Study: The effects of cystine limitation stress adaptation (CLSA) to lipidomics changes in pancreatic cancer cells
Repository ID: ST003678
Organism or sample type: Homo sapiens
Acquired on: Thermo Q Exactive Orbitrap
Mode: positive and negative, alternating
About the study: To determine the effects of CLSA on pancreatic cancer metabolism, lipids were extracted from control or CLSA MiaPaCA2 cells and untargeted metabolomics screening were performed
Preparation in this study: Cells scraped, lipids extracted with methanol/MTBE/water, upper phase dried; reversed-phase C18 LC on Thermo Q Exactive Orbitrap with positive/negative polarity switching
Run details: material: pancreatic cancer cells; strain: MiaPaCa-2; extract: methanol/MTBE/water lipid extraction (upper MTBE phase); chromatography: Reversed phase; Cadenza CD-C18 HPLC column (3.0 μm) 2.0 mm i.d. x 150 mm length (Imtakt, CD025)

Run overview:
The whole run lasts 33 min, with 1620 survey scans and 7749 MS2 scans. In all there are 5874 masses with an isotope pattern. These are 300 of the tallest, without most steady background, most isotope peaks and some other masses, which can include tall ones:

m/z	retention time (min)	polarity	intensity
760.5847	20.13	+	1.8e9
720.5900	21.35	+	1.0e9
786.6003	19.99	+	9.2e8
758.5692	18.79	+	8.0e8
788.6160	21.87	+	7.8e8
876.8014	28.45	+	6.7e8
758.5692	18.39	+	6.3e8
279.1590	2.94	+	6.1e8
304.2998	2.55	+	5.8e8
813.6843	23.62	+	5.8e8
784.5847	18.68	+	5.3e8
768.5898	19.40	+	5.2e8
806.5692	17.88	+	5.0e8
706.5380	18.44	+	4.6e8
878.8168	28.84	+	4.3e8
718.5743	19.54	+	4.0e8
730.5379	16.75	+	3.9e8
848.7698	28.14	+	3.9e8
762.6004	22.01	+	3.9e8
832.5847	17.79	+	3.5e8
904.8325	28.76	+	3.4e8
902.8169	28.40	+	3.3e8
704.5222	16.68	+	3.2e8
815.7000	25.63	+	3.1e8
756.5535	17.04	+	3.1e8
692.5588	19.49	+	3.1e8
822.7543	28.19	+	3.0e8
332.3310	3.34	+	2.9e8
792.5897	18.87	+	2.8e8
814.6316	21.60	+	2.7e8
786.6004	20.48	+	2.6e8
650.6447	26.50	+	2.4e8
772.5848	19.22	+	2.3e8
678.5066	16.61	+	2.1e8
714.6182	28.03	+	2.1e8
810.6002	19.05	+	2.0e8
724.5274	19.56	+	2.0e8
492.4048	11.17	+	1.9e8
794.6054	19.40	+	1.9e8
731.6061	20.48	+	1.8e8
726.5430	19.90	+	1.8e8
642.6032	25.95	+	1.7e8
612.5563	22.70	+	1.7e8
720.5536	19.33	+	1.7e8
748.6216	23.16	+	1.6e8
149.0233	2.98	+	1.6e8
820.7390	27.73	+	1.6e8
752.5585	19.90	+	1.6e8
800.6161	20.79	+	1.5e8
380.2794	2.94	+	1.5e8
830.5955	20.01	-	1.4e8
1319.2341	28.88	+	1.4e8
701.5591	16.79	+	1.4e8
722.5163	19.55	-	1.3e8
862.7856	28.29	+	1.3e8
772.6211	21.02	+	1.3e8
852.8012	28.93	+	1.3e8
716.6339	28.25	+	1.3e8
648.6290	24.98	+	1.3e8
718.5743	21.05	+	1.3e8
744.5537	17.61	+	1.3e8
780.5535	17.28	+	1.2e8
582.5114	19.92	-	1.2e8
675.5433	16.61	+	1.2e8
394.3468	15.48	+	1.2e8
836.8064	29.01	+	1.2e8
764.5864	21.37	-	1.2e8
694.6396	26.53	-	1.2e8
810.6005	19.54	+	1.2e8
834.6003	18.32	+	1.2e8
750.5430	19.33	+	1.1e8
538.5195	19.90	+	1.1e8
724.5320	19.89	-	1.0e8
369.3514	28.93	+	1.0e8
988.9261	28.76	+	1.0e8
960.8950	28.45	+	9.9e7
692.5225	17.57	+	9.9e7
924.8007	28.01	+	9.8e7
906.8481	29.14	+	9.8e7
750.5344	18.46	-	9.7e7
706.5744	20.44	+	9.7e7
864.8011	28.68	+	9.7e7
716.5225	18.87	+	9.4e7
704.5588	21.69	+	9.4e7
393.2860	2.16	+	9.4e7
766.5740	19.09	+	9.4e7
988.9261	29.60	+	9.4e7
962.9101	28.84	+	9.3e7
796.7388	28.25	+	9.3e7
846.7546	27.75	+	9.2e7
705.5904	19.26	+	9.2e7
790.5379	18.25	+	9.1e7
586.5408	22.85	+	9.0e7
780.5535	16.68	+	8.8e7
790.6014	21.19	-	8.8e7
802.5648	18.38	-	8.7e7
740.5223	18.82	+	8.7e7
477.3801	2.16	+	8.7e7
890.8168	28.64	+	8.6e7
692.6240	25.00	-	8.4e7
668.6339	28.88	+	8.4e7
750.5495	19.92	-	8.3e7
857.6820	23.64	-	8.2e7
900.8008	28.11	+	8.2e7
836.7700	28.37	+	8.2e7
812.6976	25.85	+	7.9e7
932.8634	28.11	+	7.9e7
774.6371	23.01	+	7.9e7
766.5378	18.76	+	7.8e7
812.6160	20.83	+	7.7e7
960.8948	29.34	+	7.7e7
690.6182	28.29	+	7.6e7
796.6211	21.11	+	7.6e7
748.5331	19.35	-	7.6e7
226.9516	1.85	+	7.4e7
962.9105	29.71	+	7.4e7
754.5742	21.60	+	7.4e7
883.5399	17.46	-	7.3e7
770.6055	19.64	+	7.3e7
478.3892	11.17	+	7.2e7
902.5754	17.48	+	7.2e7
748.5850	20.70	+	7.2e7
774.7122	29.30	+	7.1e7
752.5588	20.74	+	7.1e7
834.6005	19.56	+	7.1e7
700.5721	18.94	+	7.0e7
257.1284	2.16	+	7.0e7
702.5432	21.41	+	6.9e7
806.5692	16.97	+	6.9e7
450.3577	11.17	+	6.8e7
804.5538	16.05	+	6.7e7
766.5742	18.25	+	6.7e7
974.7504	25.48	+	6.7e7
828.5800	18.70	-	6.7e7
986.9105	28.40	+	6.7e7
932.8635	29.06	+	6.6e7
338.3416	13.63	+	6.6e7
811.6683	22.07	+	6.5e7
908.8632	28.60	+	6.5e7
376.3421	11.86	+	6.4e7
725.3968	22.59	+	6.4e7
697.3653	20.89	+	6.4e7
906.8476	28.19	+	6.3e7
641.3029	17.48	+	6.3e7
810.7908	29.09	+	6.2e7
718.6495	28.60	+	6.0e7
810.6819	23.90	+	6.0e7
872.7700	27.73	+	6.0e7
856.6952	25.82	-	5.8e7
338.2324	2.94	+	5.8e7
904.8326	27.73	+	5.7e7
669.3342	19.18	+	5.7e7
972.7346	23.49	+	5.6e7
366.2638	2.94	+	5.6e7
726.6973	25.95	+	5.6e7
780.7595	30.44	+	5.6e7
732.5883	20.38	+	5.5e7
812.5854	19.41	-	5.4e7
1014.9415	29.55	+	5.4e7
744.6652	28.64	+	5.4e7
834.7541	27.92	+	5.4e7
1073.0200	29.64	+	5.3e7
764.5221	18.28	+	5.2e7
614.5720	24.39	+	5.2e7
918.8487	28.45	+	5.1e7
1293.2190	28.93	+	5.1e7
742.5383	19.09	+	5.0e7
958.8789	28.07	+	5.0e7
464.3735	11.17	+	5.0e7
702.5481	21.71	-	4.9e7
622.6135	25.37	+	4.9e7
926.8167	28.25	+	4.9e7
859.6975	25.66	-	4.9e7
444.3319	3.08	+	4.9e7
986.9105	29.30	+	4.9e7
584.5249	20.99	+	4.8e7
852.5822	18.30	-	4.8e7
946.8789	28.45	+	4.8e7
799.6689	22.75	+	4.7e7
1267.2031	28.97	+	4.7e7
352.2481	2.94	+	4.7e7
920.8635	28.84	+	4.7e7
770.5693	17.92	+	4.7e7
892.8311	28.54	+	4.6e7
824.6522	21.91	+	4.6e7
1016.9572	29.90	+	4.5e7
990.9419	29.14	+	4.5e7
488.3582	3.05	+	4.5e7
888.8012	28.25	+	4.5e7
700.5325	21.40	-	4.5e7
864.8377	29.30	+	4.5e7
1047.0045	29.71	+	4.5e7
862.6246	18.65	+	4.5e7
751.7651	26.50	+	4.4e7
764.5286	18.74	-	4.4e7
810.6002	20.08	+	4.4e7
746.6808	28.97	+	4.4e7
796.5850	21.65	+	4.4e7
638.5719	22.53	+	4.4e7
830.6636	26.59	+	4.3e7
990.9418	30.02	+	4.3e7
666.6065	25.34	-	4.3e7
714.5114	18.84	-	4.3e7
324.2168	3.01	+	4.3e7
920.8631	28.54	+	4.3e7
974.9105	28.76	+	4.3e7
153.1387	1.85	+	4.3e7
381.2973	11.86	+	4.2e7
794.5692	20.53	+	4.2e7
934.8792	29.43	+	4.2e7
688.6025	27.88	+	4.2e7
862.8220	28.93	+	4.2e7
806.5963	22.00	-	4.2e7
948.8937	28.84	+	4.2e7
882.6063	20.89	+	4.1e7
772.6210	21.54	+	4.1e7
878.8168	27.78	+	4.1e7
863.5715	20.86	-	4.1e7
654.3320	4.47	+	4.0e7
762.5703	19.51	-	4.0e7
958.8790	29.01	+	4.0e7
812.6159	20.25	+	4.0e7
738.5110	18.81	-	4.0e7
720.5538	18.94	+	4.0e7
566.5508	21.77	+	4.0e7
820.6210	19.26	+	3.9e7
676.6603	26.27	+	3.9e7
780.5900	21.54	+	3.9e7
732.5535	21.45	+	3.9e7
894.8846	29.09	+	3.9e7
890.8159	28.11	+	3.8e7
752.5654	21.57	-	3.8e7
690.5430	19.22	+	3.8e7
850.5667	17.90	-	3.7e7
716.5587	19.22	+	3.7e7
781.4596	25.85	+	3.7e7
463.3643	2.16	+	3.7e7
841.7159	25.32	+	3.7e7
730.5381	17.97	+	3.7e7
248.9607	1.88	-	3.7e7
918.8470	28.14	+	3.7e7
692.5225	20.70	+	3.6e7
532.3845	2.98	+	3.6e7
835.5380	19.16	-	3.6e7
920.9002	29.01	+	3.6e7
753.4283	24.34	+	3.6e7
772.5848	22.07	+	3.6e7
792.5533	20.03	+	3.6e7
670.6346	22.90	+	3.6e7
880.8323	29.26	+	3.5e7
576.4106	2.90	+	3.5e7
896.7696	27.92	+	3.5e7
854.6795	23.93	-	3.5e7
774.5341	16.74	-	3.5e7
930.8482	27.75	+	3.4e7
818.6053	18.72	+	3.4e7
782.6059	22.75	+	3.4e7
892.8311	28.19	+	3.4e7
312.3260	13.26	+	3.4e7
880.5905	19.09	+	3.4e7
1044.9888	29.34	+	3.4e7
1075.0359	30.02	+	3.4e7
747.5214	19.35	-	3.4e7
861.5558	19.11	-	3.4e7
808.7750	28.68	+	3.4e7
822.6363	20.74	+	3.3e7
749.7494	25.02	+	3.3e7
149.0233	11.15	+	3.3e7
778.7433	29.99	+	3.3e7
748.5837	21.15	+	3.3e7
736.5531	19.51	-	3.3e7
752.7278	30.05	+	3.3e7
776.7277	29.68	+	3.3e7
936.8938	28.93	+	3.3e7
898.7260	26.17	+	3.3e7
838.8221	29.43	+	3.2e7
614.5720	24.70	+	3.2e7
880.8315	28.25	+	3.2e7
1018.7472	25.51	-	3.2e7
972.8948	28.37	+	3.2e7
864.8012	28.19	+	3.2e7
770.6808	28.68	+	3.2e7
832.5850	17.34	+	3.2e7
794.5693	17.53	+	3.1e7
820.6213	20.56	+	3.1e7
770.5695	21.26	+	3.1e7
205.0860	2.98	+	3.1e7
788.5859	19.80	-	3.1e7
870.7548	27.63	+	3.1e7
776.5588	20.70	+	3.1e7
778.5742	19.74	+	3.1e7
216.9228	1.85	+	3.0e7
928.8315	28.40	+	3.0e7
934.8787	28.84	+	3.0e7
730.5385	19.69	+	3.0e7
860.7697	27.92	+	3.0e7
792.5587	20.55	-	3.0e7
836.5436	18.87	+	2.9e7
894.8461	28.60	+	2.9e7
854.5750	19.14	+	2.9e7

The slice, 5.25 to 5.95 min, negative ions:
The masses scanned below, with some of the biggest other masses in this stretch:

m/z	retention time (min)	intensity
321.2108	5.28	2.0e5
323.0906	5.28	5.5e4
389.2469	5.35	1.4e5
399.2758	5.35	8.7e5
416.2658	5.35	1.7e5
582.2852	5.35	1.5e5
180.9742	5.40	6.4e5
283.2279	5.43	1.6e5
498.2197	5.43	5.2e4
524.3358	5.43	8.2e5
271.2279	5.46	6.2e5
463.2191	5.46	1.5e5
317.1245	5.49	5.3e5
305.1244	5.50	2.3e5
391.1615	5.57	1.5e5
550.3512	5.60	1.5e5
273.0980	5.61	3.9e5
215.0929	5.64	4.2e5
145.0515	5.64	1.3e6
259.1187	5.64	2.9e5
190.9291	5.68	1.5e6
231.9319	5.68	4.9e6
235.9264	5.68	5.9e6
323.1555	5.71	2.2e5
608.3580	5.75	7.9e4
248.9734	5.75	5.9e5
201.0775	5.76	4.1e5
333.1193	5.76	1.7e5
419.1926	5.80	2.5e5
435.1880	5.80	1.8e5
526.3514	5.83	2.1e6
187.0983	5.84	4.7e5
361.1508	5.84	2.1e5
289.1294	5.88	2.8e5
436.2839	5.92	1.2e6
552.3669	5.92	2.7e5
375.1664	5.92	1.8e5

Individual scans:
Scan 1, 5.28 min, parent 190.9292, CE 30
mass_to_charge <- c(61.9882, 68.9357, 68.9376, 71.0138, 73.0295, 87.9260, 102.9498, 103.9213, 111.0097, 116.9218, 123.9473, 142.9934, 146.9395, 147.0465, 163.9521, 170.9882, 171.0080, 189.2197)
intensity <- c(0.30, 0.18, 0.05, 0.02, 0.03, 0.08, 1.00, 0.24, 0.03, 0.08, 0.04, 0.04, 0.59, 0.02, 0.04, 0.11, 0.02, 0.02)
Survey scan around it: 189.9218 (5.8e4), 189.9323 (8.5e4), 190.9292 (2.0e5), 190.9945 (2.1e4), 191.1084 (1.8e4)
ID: Reads as inorganic or metal-containing ion. (p = 0.80)

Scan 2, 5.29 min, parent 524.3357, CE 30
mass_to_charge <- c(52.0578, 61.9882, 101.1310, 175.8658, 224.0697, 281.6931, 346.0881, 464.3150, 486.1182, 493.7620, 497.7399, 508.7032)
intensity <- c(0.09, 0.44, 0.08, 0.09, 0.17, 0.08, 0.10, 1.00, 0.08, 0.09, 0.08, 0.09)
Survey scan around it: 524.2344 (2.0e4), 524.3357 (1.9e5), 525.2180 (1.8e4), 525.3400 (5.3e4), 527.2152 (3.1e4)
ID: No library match. Tentative formulas, best first: C25H51NO8P-, score 0.73. If C25H51NO8P-: assigned ions: 464.3150 C23H47NO6P-, 224.0697 C7H15NO5P-. Neutral losses: C2H4O2 to 464.3150.

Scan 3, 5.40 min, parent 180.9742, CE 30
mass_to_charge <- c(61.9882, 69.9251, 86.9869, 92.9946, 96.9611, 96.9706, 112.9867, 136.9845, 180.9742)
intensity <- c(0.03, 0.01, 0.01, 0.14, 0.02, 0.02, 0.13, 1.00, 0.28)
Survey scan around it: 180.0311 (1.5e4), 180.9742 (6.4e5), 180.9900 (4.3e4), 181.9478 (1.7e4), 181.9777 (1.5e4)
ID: Reads as inorganic or metal-containing ion. (p = 0.80)

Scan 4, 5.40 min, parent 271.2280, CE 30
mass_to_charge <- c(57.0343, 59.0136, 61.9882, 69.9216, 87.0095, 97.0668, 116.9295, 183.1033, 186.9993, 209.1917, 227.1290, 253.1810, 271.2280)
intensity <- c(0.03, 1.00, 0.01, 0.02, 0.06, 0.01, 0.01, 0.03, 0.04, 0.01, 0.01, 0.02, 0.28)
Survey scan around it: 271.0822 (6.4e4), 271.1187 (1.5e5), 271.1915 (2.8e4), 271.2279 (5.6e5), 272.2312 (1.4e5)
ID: Composition C16H31O3-; not identified further. (p = 0.98).
Peak formulas, by exact mass: 271.2280 C16H31O3- precursor; 87.0095 C3H3O3-; 59.0136 C2H3O2-

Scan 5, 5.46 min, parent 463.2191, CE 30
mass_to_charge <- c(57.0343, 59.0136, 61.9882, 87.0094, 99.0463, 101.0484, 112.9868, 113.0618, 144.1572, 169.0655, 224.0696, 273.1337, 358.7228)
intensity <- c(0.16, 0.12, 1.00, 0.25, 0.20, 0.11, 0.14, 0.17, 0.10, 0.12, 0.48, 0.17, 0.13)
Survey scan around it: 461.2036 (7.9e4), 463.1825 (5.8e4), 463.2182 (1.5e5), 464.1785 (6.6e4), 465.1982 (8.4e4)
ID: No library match. No formula scored well. Low-mass fragments fit 87.0094 C3H3O3-, 59.0136 C2H3O2-, 57.0343 C3H5O-.

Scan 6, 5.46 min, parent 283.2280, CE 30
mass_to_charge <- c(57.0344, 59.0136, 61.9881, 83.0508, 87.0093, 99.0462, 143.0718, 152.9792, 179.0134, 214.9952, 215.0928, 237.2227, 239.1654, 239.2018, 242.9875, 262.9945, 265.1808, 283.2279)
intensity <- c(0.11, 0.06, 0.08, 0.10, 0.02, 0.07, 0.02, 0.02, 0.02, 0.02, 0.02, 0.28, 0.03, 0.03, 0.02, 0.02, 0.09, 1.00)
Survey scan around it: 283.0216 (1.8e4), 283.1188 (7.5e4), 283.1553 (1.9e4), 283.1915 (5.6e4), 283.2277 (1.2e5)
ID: Composition C17H31O3-; not identified further. (p = 0.97).
Peak formulas, by exact mass: 283.2279 C17H31O3- precursor; 239.2018 C15H27O2- (C2H4O lost); 239.1654 C14H23O3- (C3H8 lost); 237.2227 C16H29O- (CH2O2 lost); 143.0718 C7H11O3-; 99.0462 C5H7O2-; 87.0093 C3H3O3-; 83.0508 C5H7O-; 59.0136 C2H3O2-; 57.0344 C3H5O-

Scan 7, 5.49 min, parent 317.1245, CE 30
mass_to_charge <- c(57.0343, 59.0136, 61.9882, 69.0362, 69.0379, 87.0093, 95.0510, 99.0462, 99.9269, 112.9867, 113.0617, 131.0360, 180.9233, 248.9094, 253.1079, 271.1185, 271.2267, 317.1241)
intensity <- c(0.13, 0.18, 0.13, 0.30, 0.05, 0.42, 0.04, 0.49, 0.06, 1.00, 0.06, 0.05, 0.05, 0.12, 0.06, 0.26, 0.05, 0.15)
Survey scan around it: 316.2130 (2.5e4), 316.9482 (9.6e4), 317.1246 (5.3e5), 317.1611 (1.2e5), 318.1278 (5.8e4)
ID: Tentative composition C14H21O8-. The call may need more than this one scan.

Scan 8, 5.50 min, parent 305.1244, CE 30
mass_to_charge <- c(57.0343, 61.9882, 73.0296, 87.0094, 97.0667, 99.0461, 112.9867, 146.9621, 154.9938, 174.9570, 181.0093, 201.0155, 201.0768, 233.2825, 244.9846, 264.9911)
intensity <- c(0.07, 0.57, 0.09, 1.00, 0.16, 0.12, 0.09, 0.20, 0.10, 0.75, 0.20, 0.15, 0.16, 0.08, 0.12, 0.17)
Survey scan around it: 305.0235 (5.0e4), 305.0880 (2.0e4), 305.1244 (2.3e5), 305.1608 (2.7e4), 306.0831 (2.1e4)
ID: Tentative composition C13H21O8-. Another ion of the same compound would help confirm this. Much of the strong signal is not assigned to this ion.

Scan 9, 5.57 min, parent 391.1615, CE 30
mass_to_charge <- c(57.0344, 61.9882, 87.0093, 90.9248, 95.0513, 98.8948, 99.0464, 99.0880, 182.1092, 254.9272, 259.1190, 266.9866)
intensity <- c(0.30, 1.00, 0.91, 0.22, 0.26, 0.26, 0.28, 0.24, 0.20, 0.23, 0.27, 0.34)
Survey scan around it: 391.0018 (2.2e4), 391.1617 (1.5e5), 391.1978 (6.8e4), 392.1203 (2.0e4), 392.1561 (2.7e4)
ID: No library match. No formula scored well. Neutral losses: C5H8O4 to 259.1190. Low-mass fragments fit 87.0093 C3H3O3-, 57.0344 C3H5O-.

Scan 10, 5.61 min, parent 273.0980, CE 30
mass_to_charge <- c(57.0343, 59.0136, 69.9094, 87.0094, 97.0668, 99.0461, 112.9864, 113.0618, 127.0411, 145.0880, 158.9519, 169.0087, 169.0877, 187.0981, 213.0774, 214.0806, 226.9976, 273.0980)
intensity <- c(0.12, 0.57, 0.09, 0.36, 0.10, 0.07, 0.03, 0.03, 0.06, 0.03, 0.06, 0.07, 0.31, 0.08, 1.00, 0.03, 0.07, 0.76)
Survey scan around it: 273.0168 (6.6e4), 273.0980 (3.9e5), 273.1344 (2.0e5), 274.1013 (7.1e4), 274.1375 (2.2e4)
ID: Composition C12H17O7-; not identified further. (p = 0.99).
Peak formulas, by exact mass: 273.0980 C12H17O7- precursor; 213.0774 C10H13O5- (C2H4O2 lost); 187.0981 C9H15O4- (C3H2O3 lost); 169.0877 C9H13O3-; 127.0411 C6H7O3-; 99.0461 C5H7O2-; 97.0668 C6H9O-; 87.0094 C3H3O3-; 59.0136 C2H3O2-; 57.0343 C3H5O-

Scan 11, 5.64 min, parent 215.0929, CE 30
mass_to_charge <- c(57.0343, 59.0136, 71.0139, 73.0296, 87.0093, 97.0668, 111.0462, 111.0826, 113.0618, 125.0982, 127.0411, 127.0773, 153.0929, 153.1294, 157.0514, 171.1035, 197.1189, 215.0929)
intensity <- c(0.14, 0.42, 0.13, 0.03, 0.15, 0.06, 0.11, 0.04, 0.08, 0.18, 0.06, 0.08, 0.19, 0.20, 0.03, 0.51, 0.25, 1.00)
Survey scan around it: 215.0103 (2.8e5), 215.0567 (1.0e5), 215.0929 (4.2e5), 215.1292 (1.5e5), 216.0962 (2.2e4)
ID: Tentative composition C10H15O5-. (p = 0.84) The spectrum may be mixed.
Peak formulas, by exact mass: 215.0929 C10H15O5- precursor; 171.1035 C9H15O3- (CO2 lost); 157.0514 C7H9O4- (C3H6O lost); 153.0929 C9H13O2- (CH2O3 lost); 127.0773 C7H11O2- (C3H4O3 lost); 127.0411 C6H7O3- (C4H8O2 lost); 125.0982 C8H13O- (C2H2O4 lost); 113.0618 C6H9O2-; 111.0462 C6H7O2-; 97.0668 C6H9O-; 87.0093 C3H3O3-; 73.0296 C3H5O2-; 71.0139 C3H3O2-; 59.0136 C2H3O2-; 57.0343 C3H5O-

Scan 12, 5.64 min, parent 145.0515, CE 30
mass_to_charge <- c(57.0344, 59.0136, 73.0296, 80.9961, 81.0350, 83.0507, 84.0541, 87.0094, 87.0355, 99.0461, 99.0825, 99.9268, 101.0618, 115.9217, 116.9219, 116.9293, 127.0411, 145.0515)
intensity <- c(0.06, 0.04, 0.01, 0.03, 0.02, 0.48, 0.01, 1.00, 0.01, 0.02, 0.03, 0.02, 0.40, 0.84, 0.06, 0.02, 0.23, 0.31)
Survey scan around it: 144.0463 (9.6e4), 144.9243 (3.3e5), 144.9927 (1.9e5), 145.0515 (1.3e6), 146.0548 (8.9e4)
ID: Tentative composition C6H9O4-. (p = 0.90).
Peak formulas, by exact mass: 145.0515 C6H9O4- precursor; 127.0411 C6H7O3- (H2O lost); 101.0618 C5H9O2- (CO2 lost); 87.0094 C3H3O3- (C3H6O lost); 83.0507 C5H7O- (CH2O3 lost); 59.0136 C2H3O2- (C4H6O2 lost); 57.0344 C3H5O- (C3H4O3 lost)

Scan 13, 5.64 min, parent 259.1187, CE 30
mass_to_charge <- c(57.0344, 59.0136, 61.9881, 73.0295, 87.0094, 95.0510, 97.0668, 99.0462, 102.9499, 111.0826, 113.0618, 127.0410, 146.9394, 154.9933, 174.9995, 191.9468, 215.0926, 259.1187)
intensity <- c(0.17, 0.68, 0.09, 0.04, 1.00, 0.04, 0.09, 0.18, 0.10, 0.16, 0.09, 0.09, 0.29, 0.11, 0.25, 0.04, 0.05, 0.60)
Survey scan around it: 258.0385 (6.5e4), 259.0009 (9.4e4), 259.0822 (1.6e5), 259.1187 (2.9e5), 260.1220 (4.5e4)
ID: Tentative composition C12H19O6-. (p = 0.82).
Peak formulas, by exact mass: 259.1187 C12H19O6- precursor; 215.0926 C10H15O5- (C2H4O lost); 127.0410 C6H7O3-; 113.0618 C6H9O2-; 111.0826 C7H11O-; 99.0462 C5H7O2-; 97.0668 C6H9O-; 95.0510 C6H7O-; 87.0094 C3H3O3-; 73.0295 C3H5O2-; 59.0136 C2H3O2-; 57.0344 C3H5O-

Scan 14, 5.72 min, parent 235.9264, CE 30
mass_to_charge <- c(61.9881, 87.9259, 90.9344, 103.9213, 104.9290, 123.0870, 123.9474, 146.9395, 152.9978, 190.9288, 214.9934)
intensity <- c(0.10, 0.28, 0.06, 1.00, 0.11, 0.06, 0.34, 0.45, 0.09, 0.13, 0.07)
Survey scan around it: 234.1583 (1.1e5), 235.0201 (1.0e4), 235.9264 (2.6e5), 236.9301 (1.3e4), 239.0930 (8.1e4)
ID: Reads as inorganic or metal-containing ion. (p = 0.80)

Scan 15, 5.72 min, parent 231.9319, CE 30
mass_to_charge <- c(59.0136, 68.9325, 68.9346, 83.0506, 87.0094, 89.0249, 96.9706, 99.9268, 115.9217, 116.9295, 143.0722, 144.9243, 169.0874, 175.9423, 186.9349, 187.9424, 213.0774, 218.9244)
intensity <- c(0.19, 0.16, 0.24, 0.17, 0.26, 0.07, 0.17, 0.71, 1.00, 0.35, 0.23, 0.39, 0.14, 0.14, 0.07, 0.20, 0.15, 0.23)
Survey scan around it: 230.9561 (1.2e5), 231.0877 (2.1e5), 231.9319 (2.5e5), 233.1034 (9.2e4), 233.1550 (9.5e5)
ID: Reads as inorganic or metal-containing ion. (p = 0.80)

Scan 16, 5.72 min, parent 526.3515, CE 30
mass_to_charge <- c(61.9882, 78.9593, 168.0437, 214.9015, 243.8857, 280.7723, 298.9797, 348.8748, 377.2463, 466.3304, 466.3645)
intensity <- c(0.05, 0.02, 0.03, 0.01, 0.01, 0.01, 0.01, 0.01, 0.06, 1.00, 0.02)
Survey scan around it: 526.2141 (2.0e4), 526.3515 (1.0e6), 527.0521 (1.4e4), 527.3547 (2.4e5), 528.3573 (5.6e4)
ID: Composition C25H53NO8P-; not identified further. (p = 0.99). Class: Glycerophospholipids.
Peak formulas, by exact mass: 466.3304 C23H49NO6P- (C2H4O2 lost); 377.2463 C19H38O5P-

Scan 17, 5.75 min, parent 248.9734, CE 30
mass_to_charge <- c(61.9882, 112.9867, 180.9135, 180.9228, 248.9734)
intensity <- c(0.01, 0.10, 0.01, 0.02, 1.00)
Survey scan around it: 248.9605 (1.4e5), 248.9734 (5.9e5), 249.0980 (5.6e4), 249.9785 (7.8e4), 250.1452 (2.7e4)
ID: Reads as inorganic or metal-containing ion. (p = 0.80)

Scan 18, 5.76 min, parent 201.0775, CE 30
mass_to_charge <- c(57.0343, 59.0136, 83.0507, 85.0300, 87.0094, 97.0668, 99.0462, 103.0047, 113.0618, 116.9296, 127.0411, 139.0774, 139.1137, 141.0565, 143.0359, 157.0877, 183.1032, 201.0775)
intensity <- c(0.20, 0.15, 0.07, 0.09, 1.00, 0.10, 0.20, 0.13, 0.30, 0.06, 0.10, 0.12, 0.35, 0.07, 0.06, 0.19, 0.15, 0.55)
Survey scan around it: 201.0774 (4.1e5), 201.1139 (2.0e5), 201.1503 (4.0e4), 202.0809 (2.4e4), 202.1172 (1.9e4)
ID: Tentative composition C9H13O5-. (p = 0.85).
Peak formulas, by exact mass: 201.0775 C9H13O5- precursor; 157.0877 C8H13O3- (CO2 lost); 143.0359 C6H7O4- (C3H6O lost); 141.0565 C7H9O3- (C2H4O2 lost); 139.0774 C8H11O2- (CH2O3 lost); 127.0411 C6H7O3- (C3H6O2 lost); 113.0618 C6H9O2- (C3H4O3 lost); 103.0047 C3H3O4- (C6H10O lost); 99.0462 C5H7O2-; 97.0668 C6H9O-; 87.0094 C3H3O3-; 85.0300 C4H5O2-; 83.0507 C5H7O-; 59.0136 C2H3O2-; 57.0343 C3H5O-

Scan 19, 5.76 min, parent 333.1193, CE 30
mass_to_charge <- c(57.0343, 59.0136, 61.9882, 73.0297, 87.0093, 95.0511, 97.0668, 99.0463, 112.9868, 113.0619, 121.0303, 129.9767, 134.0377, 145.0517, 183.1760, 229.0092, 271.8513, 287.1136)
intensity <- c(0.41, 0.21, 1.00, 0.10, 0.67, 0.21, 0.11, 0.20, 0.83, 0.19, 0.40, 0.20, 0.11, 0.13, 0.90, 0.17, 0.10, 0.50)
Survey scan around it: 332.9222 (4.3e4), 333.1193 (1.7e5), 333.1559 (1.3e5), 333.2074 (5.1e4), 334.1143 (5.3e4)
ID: Tentative composition C14H21O9-. Another ion of the same compound would help confirm this. The spectrum may be mixed.

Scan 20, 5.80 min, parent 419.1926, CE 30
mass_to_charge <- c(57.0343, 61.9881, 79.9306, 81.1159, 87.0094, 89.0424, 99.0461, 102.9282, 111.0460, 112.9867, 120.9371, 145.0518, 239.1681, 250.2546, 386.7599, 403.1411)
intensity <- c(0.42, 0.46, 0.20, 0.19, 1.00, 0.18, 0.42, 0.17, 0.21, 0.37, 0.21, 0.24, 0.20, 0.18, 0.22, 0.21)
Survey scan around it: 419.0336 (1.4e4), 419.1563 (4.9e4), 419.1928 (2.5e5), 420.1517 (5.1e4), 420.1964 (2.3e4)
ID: Tentative composition C19H31O10-.

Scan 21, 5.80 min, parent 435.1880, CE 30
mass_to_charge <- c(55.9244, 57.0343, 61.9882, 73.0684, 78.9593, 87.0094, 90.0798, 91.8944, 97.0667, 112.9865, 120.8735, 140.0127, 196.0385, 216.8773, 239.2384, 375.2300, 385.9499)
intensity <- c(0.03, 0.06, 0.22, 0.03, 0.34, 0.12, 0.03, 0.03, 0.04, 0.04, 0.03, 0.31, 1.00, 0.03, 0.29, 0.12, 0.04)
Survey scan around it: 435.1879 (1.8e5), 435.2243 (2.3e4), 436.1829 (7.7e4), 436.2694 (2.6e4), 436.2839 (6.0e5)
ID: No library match. No formula scored well. Low-mass fragments fit 87.0094 C3H3O3-, 57.0343 C3H5O-.

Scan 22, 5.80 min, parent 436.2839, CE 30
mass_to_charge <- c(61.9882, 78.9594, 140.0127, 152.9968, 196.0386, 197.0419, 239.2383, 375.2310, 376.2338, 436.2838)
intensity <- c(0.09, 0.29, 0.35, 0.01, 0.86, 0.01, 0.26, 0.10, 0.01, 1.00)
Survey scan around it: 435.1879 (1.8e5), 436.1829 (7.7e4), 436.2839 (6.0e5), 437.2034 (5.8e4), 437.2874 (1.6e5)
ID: Composition C21H43NO6P-; not identified further. (p = 1.00). Class: Glycerophospholipids.
Peak formulas, by exact mass: 436.2838 C21H43NO6P- precursor; 375.2310 C19H36O5P- (C2H7NO lost); 239.2383 C16H31O-; 196.0386 C5H11NO5P-; 140.0127 C2H7NO4P-; 78.9594 O3P-

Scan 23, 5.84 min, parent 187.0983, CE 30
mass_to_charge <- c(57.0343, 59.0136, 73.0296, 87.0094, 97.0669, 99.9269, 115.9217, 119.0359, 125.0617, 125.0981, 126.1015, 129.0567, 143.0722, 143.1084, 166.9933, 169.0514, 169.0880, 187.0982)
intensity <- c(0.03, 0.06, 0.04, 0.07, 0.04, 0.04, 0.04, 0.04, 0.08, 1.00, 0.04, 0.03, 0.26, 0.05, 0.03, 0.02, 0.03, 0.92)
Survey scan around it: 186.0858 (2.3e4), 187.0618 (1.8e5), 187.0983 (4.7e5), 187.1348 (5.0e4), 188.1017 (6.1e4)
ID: Tentative composition C9H15O4-. The call may need more than this one scan. (p = 0.65).
Peak formulas, by exact mass: 187.0982 C9H15O4- precursor; 143.1084 C8H15O2- (CO2 lost); 143.0722 C7H11O3- (C2H4O lost); 125.0981 C8H13O- (CH2O3 lost); 125.0617 C7H9O2- (C2H6O2 lost); 87.0094 C3H3O3-; 59.0136 C2H3O2-

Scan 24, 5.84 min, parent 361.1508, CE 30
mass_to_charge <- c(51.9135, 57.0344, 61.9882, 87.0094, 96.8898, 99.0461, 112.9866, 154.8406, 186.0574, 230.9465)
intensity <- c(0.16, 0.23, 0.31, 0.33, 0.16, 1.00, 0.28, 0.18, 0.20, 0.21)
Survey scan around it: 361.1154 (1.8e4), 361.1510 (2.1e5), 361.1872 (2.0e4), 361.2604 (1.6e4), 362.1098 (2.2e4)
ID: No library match. No formula scored well. Low-mass fragments fit 87.0094 C3H3O3-, 57.0344 C3H5O-.

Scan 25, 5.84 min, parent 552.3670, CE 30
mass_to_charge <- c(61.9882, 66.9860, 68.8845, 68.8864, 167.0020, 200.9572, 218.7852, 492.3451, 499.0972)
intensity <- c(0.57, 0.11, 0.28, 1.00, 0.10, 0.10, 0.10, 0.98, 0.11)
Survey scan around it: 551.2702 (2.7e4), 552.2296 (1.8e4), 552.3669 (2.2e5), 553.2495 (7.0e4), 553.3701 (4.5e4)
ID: Tentative composition C27H55NO8P-. Much of the strong signal is not assigned to this ion.

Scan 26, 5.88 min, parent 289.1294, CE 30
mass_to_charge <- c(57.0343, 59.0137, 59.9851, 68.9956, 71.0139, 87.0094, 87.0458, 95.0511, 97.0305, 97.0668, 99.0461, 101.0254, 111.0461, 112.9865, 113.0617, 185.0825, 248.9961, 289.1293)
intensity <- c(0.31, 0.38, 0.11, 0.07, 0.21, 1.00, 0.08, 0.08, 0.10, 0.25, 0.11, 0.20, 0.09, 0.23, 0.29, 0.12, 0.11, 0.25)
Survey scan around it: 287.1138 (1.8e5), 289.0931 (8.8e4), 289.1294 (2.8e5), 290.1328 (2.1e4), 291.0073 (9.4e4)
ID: Tentative composition C13H21O7-. (p = 0.72).
Peak formulas, by exact mass: 289.1293 C13H21O7- precursor; 185.0825 C9H13O4-; 113.0617 C6H9O2-; 111.0461 C6H7O2-; 101.0254 C4H5O3-; 99.0461 C5H7O2-; 97.0668 C6H9O-; 97.0305 C5H5O2-; 95.0511 C6H7O-; 87.0458 C4H7O2-; 87.0094 C3H3O3-; 71.0139 C3H3O2-; 59.0137 C2H3O2-; 57.0343 C3H5O-

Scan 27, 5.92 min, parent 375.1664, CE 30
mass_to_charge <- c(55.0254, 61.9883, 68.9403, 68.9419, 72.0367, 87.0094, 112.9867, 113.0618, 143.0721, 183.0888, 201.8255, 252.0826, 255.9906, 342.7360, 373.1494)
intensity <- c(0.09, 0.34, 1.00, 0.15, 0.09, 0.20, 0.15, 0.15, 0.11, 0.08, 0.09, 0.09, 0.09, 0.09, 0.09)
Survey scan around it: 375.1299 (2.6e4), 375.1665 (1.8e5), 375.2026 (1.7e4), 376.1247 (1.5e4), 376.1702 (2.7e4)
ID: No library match. No formula scored well. Low-mass fragments fit 143.0721 C7H11O3-, 87.0094 C3H3O3-.

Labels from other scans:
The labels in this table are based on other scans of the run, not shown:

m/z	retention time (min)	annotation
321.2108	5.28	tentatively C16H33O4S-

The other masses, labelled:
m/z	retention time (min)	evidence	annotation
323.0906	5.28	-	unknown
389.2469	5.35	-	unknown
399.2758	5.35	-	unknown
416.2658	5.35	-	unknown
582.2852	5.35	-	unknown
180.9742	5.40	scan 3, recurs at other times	probably an inorganic or metal-containing ion (perhaps background, or a peak's tail)
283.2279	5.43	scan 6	C17H31O3-
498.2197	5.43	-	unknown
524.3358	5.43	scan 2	unknown
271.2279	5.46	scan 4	C16H31O3-
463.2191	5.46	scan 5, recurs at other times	unknown (perhaps background, or a peak's tail)
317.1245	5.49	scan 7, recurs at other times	tentatively C14H21O8- (perhaps background, or a peak's tail)
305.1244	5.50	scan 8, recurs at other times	tentatively C13H21O8- (the spectrum may be mixed) (perhaps background, or a peak's tail)
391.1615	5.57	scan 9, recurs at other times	unknown (perhaps background, or a peak's tail)
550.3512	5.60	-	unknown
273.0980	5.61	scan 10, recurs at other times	C12H17O7- (perhaps background, or a peak's tail)
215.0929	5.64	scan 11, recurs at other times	tentatively C10H15O5- (the spectrum may be mixed) (perhaps background, or a peak's tail)
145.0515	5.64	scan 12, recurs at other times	tentatively C6H9O4- (perhaps background, or a peak's tail)
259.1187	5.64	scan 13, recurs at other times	tentatively C12H19O6- (perhaps background, or a peak's tail)
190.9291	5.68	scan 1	probably an inorganic or metal-containing ion
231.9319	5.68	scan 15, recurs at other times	probably an inorganic or metal-containing ion (perhaps background, or a peak's tail)
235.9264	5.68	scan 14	probably an inorganic or metal-containing ion
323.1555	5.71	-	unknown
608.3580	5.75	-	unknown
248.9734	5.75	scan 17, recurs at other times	probably an inorganic or metal-containing ion (perhaps background, or a peak's tail)
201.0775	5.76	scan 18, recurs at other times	tentatively C9H13O5- (perhaps background, or a peak's tail)
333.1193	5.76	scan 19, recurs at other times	tentatively C14H21O9- (the spectrum may be mixed) (perhaps background, or a peak's tail)
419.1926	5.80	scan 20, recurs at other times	tentatively C19H31O10- (perhaps background, or a peak's tail)
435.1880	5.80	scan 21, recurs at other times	unknown (perhaps background, or a peak's tail)
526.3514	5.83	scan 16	C25H53NO8P-
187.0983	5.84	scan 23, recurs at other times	tentatively C9H15O4- (perhaps background, or a peak's tail)
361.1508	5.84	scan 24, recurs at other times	unknown (perhaps background, or a peak's tail)
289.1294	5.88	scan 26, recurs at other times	tentatively C13H21O7- (perhaps background, or a peak's tail)
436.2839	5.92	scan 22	C21H43NO6P-
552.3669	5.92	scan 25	tentatively C27H55NO8P- (the spectrum may be mixed)
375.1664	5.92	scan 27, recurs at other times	unknown (perhaps background, or a peak's tail)